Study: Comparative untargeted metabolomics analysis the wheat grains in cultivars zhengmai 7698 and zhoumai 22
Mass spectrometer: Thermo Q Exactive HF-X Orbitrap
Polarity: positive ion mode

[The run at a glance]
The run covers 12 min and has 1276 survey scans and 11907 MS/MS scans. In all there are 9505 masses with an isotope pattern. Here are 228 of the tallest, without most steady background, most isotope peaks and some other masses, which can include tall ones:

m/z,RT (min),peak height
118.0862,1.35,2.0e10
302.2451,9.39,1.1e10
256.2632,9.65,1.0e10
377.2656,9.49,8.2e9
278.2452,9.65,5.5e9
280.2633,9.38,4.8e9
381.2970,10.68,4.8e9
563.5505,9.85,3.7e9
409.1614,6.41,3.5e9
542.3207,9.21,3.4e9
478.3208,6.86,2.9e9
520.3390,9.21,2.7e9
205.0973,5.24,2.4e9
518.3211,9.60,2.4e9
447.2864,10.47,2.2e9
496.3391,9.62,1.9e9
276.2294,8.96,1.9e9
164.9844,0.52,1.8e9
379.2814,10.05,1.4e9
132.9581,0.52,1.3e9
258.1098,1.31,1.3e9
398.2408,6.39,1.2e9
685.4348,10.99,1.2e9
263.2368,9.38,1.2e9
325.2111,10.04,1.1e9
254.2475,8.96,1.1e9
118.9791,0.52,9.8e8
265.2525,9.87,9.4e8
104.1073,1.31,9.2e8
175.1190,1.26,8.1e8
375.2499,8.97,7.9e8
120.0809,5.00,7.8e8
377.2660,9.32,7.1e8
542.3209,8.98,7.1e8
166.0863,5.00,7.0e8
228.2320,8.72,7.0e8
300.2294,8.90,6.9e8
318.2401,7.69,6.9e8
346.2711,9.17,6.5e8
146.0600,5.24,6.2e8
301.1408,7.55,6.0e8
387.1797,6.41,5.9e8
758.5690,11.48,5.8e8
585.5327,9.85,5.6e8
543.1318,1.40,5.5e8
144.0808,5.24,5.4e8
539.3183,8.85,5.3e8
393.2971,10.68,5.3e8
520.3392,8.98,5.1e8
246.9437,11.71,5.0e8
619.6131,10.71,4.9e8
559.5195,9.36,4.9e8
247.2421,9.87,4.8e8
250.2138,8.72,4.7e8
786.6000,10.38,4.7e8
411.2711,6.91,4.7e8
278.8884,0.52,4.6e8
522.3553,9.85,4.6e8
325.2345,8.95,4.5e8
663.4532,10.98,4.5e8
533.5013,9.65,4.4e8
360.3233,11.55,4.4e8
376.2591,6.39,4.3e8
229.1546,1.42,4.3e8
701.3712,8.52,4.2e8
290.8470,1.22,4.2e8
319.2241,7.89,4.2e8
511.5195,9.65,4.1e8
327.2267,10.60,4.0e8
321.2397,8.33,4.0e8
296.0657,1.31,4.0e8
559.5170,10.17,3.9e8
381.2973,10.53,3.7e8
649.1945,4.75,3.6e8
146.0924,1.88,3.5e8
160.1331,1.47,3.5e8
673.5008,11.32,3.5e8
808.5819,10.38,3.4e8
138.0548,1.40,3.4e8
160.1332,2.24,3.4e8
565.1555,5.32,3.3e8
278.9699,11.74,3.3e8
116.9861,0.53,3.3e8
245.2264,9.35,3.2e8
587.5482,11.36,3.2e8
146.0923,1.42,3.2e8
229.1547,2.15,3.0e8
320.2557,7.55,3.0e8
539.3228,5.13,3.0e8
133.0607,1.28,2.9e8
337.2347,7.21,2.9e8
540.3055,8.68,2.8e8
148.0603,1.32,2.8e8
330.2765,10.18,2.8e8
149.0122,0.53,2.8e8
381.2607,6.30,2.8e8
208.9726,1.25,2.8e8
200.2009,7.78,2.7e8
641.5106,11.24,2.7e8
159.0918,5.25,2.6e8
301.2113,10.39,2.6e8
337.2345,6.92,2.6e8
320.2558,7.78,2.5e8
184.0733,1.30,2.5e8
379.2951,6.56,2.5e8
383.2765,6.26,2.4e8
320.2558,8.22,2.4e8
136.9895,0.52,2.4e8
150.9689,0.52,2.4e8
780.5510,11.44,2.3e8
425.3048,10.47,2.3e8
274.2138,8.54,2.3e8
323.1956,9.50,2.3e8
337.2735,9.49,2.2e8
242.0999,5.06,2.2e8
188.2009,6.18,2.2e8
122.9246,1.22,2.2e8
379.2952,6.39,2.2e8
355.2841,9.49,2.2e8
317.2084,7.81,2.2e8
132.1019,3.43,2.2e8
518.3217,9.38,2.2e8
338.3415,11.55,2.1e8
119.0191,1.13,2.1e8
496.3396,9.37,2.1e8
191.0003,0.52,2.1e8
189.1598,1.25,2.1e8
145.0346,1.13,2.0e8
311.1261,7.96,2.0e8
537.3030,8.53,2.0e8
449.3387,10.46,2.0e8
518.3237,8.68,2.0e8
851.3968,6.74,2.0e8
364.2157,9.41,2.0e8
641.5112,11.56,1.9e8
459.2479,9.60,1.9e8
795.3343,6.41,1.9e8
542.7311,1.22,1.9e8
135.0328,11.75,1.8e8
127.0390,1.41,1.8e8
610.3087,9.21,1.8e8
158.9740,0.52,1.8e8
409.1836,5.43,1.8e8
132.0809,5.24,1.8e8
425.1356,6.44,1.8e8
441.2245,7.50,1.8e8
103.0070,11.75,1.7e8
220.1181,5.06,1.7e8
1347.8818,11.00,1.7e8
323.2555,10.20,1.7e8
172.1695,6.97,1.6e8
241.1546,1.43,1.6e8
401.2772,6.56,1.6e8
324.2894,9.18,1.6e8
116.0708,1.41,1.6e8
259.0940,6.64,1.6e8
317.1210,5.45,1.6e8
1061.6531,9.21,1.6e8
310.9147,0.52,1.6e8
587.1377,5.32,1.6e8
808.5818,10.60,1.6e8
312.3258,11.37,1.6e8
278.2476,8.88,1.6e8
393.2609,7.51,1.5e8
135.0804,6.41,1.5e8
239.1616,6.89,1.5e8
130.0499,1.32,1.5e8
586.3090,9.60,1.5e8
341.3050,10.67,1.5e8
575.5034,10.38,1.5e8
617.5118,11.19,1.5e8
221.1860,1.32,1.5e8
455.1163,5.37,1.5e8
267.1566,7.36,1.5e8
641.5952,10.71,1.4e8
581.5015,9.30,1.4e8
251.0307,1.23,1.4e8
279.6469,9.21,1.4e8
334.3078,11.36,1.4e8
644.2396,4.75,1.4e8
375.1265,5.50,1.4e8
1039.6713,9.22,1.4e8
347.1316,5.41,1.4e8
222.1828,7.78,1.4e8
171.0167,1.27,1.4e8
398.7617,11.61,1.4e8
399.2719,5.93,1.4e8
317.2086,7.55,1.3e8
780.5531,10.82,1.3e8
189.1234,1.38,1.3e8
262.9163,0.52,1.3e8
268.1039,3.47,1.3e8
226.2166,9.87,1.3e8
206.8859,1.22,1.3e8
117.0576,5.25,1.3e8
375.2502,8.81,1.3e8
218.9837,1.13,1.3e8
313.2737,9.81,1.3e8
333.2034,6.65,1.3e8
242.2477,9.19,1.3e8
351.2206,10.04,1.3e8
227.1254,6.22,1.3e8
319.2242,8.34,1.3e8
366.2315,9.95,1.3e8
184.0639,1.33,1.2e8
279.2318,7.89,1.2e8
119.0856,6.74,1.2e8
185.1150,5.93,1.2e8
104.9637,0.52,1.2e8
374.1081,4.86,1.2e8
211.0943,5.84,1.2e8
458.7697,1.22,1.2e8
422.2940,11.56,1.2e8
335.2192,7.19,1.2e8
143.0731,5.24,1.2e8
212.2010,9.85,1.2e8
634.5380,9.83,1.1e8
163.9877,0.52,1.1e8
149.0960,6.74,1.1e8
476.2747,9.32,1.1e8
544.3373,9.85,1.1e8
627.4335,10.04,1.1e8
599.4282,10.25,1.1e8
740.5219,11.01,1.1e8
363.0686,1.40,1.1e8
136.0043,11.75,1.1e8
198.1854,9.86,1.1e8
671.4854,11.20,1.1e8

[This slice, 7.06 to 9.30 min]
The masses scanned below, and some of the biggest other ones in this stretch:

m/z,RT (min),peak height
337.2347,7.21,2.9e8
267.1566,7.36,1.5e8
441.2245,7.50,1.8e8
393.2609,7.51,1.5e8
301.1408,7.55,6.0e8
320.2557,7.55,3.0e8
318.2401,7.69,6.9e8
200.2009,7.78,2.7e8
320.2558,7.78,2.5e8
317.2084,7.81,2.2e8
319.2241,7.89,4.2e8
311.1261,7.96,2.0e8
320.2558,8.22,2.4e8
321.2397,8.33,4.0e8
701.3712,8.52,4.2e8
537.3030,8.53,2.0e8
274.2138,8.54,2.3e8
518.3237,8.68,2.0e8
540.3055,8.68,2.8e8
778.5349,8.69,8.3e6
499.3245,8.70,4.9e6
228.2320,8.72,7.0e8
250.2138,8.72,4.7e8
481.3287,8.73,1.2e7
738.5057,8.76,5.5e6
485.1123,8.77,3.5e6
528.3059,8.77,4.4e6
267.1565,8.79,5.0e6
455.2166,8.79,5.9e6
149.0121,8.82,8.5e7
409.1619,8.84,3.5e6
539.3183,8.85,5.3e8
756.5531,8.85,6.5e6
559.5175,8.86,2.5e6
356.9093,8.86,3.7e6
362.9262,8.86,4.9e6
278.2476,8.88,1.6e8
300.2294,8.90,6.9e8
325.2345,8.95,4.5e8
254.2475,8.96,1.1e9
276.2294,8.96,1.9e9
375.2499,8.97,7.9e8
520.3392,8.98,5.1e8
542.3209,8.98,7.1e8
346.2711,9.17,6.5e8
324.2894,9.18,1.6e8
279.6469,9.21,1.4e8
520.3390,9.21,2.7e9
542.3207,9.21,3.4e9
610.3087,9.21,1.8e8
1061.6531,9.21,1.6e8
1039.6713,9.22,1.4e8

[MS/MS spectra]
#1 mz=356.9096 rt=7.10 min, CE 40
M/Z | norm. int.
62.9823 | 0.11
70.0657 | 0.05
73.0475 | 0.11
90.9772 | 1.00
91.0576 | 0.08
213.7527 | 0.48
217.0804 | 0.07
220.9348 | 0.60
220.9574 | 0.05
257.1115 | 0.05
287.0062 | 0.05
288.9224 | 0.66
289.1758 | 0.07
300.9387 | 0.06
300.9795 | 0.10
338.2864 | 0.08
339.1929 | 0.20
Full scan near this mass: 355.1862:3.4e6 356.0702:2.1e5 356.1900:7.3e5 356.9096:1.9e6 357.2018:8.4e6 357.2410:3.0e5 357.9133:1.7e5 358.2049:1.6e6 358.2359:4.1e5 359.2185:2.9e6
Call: Reads as inorganic or metal-containing ion. The spectrum may be mixed.

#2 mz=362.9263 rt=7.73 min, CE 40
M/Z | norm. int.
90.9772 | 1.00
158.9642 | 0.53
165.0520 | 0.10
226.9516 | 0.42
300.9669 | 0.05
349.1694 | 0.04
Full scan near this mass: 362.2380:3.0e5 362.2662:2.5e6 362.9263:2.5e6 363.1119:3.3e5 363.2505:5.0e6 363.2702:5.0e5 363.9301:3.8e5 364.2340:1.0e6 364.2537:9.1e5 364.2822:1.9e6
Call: Reads as salt cluster ion. The spectrum may be mixed.

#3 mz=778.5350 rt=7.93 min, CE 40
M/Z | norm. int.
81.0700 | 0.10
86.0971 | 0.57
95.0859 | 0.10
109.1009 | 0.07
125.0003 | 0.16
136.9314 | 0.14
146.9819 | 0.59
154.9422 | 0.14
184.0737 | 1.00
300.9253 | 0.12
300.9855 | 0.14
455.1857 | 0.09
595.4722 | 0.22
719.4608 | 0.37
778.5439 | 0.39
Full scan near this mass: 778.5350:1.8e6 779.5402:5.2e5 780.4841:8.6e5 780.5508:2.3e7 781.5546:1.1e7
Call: The ion is C42H78NNaO8P+. Class: Glycerophospholipids.
Peak assignments:
  778.5439 C42H78NNaO8P+ (precursor)
  146.9819 C2H5NaO4P+
  109.1009 C8H13+
  95.0859 C7H11+
  86.0971 C5H12N+
  81.0700 C6H9+

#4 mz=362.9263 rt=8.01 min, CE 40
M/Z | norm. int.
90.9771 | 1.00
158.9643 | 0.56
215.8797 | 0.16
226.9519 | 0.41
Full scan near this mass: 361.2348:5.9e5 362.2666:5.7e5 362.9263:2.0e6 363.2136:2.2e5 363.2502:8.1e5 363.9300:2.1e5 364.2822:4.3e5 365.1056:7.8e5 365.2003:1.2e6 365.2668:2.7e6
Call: Reads as salt cluster ion.

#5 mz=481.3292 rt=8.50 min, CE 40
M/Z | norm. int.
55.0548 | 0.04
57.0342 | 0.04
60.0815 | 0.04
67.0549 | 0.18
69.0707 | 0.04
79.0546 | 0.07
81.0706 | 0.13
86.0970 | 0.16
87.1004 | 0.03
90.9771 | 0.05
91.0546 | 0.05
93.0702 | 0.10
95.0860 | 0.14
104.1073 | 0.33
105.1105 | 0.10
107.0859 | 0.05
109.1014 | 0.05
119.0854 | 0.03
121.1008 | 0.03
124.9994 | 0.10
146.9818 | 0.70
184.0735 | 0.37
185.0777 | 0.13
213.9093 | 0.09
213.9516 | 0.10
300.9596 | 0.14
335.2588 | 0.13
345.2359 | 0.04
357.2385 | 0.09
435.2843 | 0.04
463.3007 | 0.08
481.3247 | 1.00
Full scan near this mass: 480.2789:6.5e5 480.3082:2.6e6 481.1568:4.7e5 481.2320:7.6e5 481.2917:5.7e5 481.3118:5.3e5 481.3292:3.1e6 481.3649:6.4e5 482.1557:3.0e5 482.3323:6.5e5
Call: Low-mass fragments fit 109.1014 C8H13+, 107.0859 C8H11+, 104.1073 C5H14NO+, 95.0860 C7H11+, 93.0702 C7H9+, 91.0546 C7H7+, 86.0970 C5H12N+, 81.0706 C6H9+, 79.0546 C6H7+, 69.0707 C5H9+, 67.0549 C5H7+, 60.0815 C3H10N+, 57.0342 C3H5O+, 55.0548 C4H7+. Often a marker: 104.1073 (choline); isomers are possible.

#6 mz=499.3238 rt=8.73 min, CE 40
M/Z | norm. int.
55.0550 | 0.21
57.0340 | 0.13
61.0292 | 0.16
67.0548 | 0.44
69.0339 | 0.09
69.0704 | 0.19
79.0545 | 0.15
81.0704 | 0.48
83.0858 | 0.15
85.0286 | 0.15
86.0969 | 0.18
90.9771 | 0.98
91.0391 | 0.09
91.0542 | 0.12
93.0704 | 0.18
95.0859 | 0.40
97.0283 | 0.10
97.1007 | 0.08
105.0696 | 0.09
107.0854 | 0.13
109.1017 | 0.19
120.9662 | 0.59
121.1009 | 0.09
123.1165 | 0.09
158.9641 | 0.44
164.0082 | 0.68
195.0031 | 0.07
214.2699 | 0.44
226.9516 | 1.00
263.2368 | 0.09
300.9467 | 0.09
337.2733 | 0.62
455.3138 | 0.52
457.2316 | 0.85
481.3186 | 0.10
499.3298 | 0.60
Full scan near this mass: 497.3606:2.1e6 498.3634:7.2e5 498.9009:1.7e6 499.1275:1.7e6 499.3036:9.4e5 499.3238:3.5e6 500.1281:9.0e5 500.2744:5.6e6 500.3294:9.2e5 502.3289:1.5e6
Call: Neutral losses: C6H10O5 to 337.2733. Low-mass fragments fit 123.1165 C9H15+, 121.1009 C9H13+, 109.1017 C8H13+, 107.0854 C8H11+, 105.0696 C8H9+, 97.1007 C7H13+, 95.0859 C7H11+, 93.0704 C7H9+, 91.0542 C7H7+, 91.0391 C3H7O3+, 86.0969 C5H12N+, 85.0286 C4H5O2+, 83.0858 C6H11+, 81.0704 C6H9+, 79.0545 C6H7+, 69.0704 C5H9+, 69.0339 C4H5O+, 67.0548 C5H7+, 61.0292 C2H5O2+, 57.0340 C3H5O+, 55.0550 C4H7+. Often a marker: 86.0969 (leucine or isoleucine immonium); isomers are possible. The spectrum may be mixed.

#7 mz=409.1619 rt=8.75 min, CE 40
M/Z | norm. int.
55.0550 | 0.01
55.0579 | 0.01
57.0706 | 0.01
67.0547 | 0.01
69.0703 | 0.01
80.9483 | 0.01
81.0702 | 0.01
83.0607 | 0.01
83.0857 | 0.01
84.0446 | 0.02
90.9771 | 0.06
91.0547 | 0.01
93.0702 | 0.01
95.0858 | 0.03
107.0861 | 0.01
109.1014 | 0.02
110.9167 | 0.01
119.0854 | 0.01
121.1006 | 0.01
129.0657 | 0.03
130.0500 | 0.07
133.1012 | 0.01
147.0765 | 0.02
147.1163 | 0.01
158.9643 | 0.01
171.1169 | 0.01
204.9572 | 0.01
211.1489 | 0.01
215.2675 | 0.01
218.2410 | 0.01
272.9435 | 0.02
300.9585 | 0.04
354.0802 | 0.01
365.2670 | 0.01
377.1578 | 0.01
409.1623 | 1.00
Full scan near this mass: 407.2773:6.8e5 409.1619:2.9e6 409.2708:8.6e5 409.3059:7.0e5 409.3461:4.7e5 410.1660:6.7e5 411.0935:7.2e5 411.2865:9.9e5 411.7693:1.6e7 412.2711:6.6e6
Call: Low-mass fragments fit 171.1169 C13H15+, 147.0765 C5H11N2O3+, 133.1012 C10H13+, 130.0500 C5H8NO3+, 129.0657 C5H9N2O2+, 119.0854 C9H11+, 109.1014 C8H13+, 107.0861 C8H11+, 95.0858 C7H11+, 93.0702 C7H9+, 91.0547 C7H7+, 84.0446 C4H6NO+, 83.0857 C6H11+, 83.0607 C4H7N2+, 81.0702 C6H9+, 69.0703 C5H9+, 67.0547 C5H7+, 57.0706 C4H9+, 55.0550 C4H7+. Often a marker: 84.0446 (glutamate or glutamine fragment); isomers are possible.

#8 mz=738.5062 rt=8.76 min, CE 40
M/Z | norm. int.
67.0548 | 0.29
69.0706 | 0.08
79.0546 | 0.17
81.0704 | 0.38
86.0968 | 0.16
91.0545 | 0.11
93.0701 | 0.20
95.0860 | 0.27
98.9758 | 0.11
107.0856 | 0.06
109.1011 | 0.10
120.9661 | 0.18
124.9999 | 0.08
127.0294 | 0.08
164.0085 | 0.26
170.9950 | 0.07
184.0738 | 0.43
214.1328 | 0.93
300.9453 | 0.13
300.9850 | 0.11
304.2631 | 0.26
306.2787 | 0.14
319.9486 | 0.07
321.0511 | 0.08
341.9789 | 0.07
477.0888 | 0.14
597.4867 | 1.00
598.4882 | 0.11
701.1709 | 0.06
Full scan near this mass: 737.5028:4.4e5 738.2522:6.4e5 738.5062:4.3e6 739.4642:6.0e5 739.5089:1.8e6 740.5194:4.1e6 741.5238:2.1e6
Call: Best ion formula, uncertain: C41H73NO8P+.

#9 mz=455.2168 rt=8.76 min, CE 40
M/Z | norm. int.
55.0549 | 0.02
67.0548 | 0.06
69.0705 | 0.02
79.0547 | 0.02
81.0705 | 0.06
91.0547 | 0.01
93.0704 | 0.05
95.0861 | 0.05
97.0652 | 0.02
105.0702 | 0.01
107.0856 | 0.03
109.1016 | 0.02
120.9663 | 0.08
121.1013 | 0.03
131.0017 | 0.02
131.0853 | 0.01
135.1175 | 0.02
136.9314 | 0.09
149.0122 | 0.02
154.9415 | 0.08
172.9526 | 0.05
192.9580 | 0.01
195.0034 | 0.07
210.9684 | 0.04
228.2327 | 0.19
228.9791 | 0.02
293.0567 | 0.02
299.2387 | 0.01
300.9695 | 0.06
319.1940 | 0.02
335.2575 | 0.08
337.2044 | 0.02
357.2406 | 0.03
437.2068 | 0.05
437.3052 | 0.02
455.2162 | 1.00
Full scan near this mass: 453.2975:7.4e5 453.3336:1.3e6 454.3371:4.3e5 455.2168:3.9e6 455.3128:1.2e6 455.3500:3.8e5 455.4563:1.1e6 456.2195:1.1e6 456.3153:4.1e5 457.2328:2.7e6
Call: The ion is C21H37NaO7P+.

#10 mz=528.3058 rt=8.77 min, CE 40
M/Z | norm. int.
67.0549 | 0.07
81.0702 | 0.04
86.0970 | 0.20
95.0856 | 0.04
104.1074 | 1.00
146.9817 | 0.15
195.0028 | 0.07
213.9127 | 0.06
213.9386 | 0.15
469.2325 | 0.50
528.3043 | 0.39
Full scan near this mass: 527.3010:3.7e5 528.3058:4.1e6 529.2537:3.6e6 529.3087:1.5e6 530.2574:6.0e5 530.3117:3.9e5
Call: C25H48NNaO7P+; most likely C25H48NO7P as [M+Na]+. No structure assigned. Class: Glycerophospholipids.
Peak assignments:
  528.3043 C25H48NNaO7P+ (precursor)
  469.2325 C22H39NaO7P+ (loss of C3H9N)
  195.0028 C3H9NaO6P+
  146.9817 C2H5NaO4P+
  104.1074 C5H14NO+
  95.0856 C7H11+
  86.0970 C5H12N+
  81.0702 C6H9+
  67.0549 C5H7+

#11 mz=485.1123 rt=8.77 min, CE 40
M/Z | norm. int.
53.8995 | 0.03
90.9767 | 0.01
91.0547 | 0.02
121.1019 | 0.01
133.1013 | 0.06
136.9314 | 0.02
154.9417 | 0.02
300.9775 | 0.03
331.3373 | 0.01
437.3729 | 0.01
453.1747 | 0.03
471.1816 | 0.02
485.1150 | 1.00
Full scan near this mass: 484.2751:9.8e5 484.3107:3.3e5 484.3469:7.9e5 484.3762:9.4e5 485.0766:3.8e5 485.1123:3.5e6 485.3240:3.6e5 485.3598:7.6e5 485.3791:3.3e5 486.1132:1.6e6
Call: Low-mass fragments fit 133.1013 C10H13+, 121.1019 C9H13+, 91.0547 C7H7+. Often a marker: 91.0547 (benzyl or tropylium); isomers are possible.

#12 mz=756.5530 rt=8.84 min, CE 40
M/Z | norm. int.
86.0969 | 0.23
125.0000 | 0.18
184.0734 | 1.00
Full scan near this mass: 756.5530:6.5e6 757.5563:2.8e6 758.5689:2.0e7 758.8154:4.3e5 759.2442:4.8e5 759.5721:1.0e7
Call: phosphatidylcholine; PC 34:3; C42H78NO8P; [M+H]+.
Peak assignments:
  184.0734 C5H15NO4P+
  125.0000 C2H6O4P+
  86.0969 C5H12N+

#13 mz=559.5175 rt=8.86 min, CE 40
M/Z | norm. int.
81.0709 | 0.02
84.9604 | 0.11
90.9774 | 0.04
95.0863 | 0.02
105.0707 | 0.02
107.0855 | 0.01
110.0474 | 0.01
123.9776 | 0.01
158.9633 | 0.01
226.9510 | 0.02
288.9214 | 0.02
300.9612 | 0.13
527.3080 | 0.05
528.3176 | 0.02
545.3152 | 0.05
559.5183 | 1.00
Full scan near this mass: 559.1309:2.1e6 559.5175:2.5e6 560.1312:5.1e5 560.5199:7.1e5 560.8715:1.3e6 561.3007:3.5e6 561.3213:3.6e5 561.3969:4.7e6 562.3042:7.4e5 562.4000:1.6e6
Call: Low-mass fragments fit 107.0855 C8H11+, 105.0707 C8H9+, 95.0863 C7H11+. The spectrum may be mixed.

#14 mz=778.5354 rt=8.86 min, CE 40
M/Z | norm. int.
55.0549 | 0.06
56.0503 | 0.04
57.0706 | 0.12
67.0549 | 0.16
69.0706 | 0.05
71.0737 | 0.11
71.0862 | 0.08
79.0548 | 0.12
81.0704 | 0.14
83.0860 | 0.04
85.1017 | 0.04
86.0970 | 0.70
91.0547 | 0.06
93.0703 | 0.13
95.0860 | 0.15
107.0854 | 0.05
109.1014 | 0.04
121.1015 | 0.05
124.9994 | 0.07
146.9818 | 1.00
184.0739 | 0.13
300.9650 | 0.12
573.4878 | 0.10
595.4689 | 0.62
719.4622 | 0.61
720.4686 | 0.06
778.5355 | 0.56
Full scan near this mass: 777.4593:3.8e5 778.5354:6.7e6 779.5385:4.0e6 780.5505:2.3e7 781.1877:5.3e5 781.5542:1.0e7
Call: C42H78NNaO8P+; most likely C42H78NO8P as [M+Na]+. No structure assigned. Class: Glycerophospholipids.
Peak assignments:
  778.5355 C42H78NNaO8P+ (precursor)
  719.4622 C39H69NaO8P+ (loss of C3H9N)
  146.9818 C2H5NaO4P+
  121.1015 C9H13+
  109.1014 C8H13+
  107.0854 C8H11+
  95.0860 C7H11+
  93.0703 C7H9+
  91.0547 C7H7+
  86.0970 C5H12N+
  85.1017 C6H13+
  83.0860 C6H11+
  81.0704 C6H9+
  79.0548 C6H7+
  71.0862 C5H11+
  69.0706 C5H9+
  67.0549 C5H7+
  57.0706 C4H9+
  56.0503 C3H6N+
  55.0549 C4H7+

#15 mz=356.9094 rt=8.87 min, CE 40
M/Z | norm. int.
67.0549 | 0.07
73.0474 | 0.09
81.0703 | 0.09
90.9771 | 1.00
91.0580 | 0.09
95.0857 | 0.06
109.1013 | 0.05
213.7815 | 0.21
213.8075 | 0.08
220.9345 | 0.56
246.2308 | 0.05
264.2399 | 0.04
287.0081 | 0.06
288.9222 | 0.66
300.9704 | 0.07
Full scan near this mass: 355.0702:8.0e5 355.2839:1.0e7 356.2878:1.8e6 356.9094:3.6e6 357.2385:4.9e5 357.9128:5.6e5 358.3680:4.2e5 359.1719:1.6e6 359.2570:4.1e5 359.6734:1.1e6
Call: Low-mass fragments fit 95.0857 C7H11+, 81.0703 C6H9+, 67.0549 C5H7+.

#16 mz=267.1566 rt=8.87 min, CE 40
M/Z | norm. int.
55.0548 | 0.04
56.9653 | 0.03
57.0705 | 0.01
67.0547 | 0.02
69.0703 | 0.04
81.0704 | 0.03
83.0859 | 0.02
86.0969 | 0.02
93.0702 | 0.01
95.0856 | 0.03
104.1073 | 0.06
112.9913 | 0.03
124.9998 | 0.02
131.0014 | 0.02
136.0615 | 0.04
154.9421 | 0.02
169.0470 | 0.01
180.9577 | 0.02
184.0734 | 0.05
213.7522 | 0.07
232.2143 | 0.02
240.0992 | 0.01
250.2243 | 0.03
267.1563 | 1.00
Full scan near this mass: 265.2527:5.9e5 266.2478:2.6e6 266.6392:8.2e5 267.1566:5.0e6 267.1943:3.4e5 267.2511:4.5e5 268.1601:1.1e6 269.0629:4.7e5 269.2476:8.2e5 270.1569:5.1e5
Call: Low-mass fragments fit 104.1073 C5H14NO+, 95.0856 C7H11+, 86.0969 C5H12N+, 83.0859 C6H11+, 81.0704 C6H9+, 69.0703 C5H9+, 67.0547 C5H7+, 57.0705 C4H9+, 55.0548 C4H7+. Often a marker: 104.1073 (choline); isomers are possible.

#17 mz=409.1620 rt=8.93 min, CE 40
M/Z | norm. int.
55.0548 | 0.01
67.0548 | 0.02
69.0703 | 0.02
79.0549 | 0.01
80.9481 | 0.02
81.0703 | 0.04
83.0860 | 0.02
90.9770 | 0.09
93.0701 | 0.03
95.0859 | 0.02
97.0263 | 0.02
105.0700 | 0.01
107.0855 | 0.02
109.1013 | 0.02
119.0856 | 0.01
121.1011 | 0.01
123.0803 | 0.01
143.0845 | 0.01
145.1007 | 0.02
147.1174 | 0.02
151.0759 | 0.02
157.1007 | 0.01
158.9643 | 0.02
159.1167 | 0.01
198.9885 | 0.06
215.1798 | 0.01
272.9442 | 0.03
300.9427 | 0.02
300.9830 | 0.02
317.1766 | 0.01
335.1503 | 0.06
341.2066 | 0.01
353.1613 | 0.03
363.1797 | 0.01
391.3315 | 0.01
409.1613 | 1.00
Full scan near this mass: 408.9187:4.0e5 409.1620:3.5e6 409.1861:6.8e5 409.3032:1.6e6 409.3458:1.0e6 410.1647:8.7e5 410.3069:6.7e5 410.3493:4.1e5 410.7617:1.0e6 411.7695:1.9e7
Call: Low-mass fragments fit 159.1167 C12H15+, 147.1174 C11H15+, 121.1011 C9H13+, 119.0856 C9H11+, 109.1013 C8H13+, 107.0855 C8H11+, 105.0700 C8H9+, 95.0859 C7H11+, 93.0701 C7H9+, 83.0860 C6H11+, 81.0703 C6H9+, 79.0549 C6H7+, 69.0703 C5H9+, 67.0548 C5H7+, 55.0548 C4H7+. The spectrum may be mixed.

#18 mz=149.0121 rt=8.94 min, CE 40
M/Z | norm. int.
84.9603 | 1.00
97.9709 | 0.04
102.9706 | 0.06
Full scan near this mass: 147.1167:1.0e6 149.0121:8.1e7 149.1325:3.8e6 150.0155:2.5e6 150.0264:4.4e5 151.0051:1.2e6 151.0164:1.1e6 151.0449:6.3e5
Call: Reads as inorganic or metal-containing ion.

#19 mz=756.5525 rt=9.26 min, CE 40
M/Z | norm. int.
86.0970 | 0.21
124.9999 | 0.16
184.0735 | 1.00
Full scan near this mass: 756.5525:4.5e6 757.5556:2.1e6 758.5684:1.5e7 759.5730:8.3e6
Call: PC 34:3, C42H78NO8P, [M+H]+; phosphatidylcholine by its class-specific fragments.
Peak assignments:
  184.0735 C5H15NO4P+
  124.9999 C2H6O4P+
  86.0970 C5H12N+

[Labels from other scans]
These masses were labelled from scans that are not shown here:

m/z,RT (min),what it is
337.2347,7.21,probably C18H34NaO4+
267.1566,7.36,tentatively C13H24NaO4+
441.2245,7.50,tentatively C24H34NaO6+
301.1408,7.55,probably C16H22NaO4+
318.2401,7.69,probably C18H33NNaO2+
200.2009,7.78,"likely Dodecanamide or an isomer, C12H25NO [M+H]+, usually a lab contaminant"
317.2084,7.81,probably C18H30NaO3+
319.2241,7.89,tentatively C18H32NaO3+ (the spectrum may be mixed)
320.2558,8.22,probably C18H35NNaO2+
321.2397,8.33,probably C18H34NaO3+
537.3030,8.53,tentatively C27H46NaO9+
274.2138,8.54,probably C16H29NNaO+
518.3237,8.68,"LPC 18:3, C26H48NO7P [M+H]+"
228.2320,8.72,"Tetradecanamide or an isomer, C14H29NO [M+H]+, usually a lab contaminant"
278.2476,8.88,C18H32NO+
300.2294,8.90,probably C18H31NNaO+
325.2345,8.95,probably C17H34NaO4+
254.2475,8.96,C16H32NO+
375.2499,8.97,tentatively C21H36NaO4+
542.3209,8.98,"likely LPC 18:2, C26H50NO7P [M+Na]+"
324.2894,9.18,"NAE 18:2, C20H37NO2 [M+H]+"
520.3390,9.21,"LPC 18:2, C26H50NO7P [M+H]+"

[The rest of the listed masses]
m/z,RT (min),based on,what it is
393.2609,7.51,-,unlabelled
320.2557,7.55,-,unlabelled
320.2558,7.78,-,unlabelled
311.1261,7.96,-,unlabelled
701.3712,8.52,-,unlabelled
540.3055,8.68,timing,probably [M+Na]+ of the molecule that gives 518.3237 (LPC 18:3)
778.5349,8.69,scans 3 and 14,probably C42H78NO8P [M+Na]+
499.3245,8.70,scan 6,unlabelled
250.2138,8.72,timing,"probably [M+Na]+ of the molecule that gives 228.2320 (Tetradecanamide or an isomer), usually a lab contaminant"
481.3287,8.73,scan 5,unlabelled
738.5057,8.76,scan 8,tentatively C41H73NO8P+
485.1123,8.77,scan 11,unlabelled
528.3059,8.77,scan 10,probably C25H48NO7P [M+Na]+
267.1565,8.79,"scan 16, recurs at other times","unlabelled (perhaps background, or a peak's tail)"
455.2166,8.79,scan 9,probably C21H37NaO7P+
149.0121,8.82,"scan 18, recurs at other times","probably an inorganic or metal-containing ion (perhaps background, or a peak's tail)"
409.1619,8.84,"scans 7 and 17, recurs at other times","unlabelled (perhaps background, or a peak's tail)"
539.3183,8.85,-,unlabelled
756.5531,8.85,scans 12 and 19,"PC 34:3, C42H78NO8P [M+H]+"
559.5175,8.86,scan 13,unlabelled
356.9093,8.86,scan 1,probably an inorganic or metal-containing ion
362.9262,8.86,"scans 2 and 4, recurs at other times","probably a salt cluster ion (perhaps background, or a peak's tail)"
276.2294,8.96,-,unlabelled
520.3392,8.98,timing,probably [M+H]+ of the molecule that gives 542.3209 (likely LPC 18:2)
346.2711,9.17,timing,probably [M+Na]+ of the molecule that gives 324.2894 (NAE 18:2)
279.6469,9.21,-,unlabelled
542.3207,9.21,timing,probably [M+Na]+ of the molecule that gives 520.3390 (LPC 18:2)
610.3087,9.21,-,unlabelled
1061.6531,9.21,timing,probably [2M+Na]+ of the molecule that gives 520.3390 (LPC 18:2)
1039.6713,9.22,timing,probably [2M+H]+ of the molecule that gives 520.3390 (LPC 18:2)

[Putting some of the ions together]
- At 8.68 min, 2 masses probably come from one molecule, LPC 18:3 (C26H48NO7P): 518.3237 [M+H]+ and 540.3055 [M+Na]+.
- At 8.72 min, 2 masses probably come from one molecule, Tetradecanamide or an isomer (C14H29NO), usually a lab contaminant: 228.2320 [M+H]+ and 250.2138 [M+Na]+.
- At 8.98 min, 2 masses probably come from one molecule, likely LPC 18:2 (C26H50NO7P): 542.3209 [M+Na]+ and 520.3392 [M+H]+.
- At 9.18 min, 2 masses probably come from one molecule, NAE 18:2 (C20H37NO2): 324.2894 [M+H]+ and 346.2711 [M+Na]+.
- At 9.21 min, 4 masses probably come from one molecule, LPC 18:2 (C26H50NO7P): 520.3390 [M+H]+, 542.3207 [M+Na]+, 1039.6713 [2M+H]+ and 1061.6531 [2M+Na]+.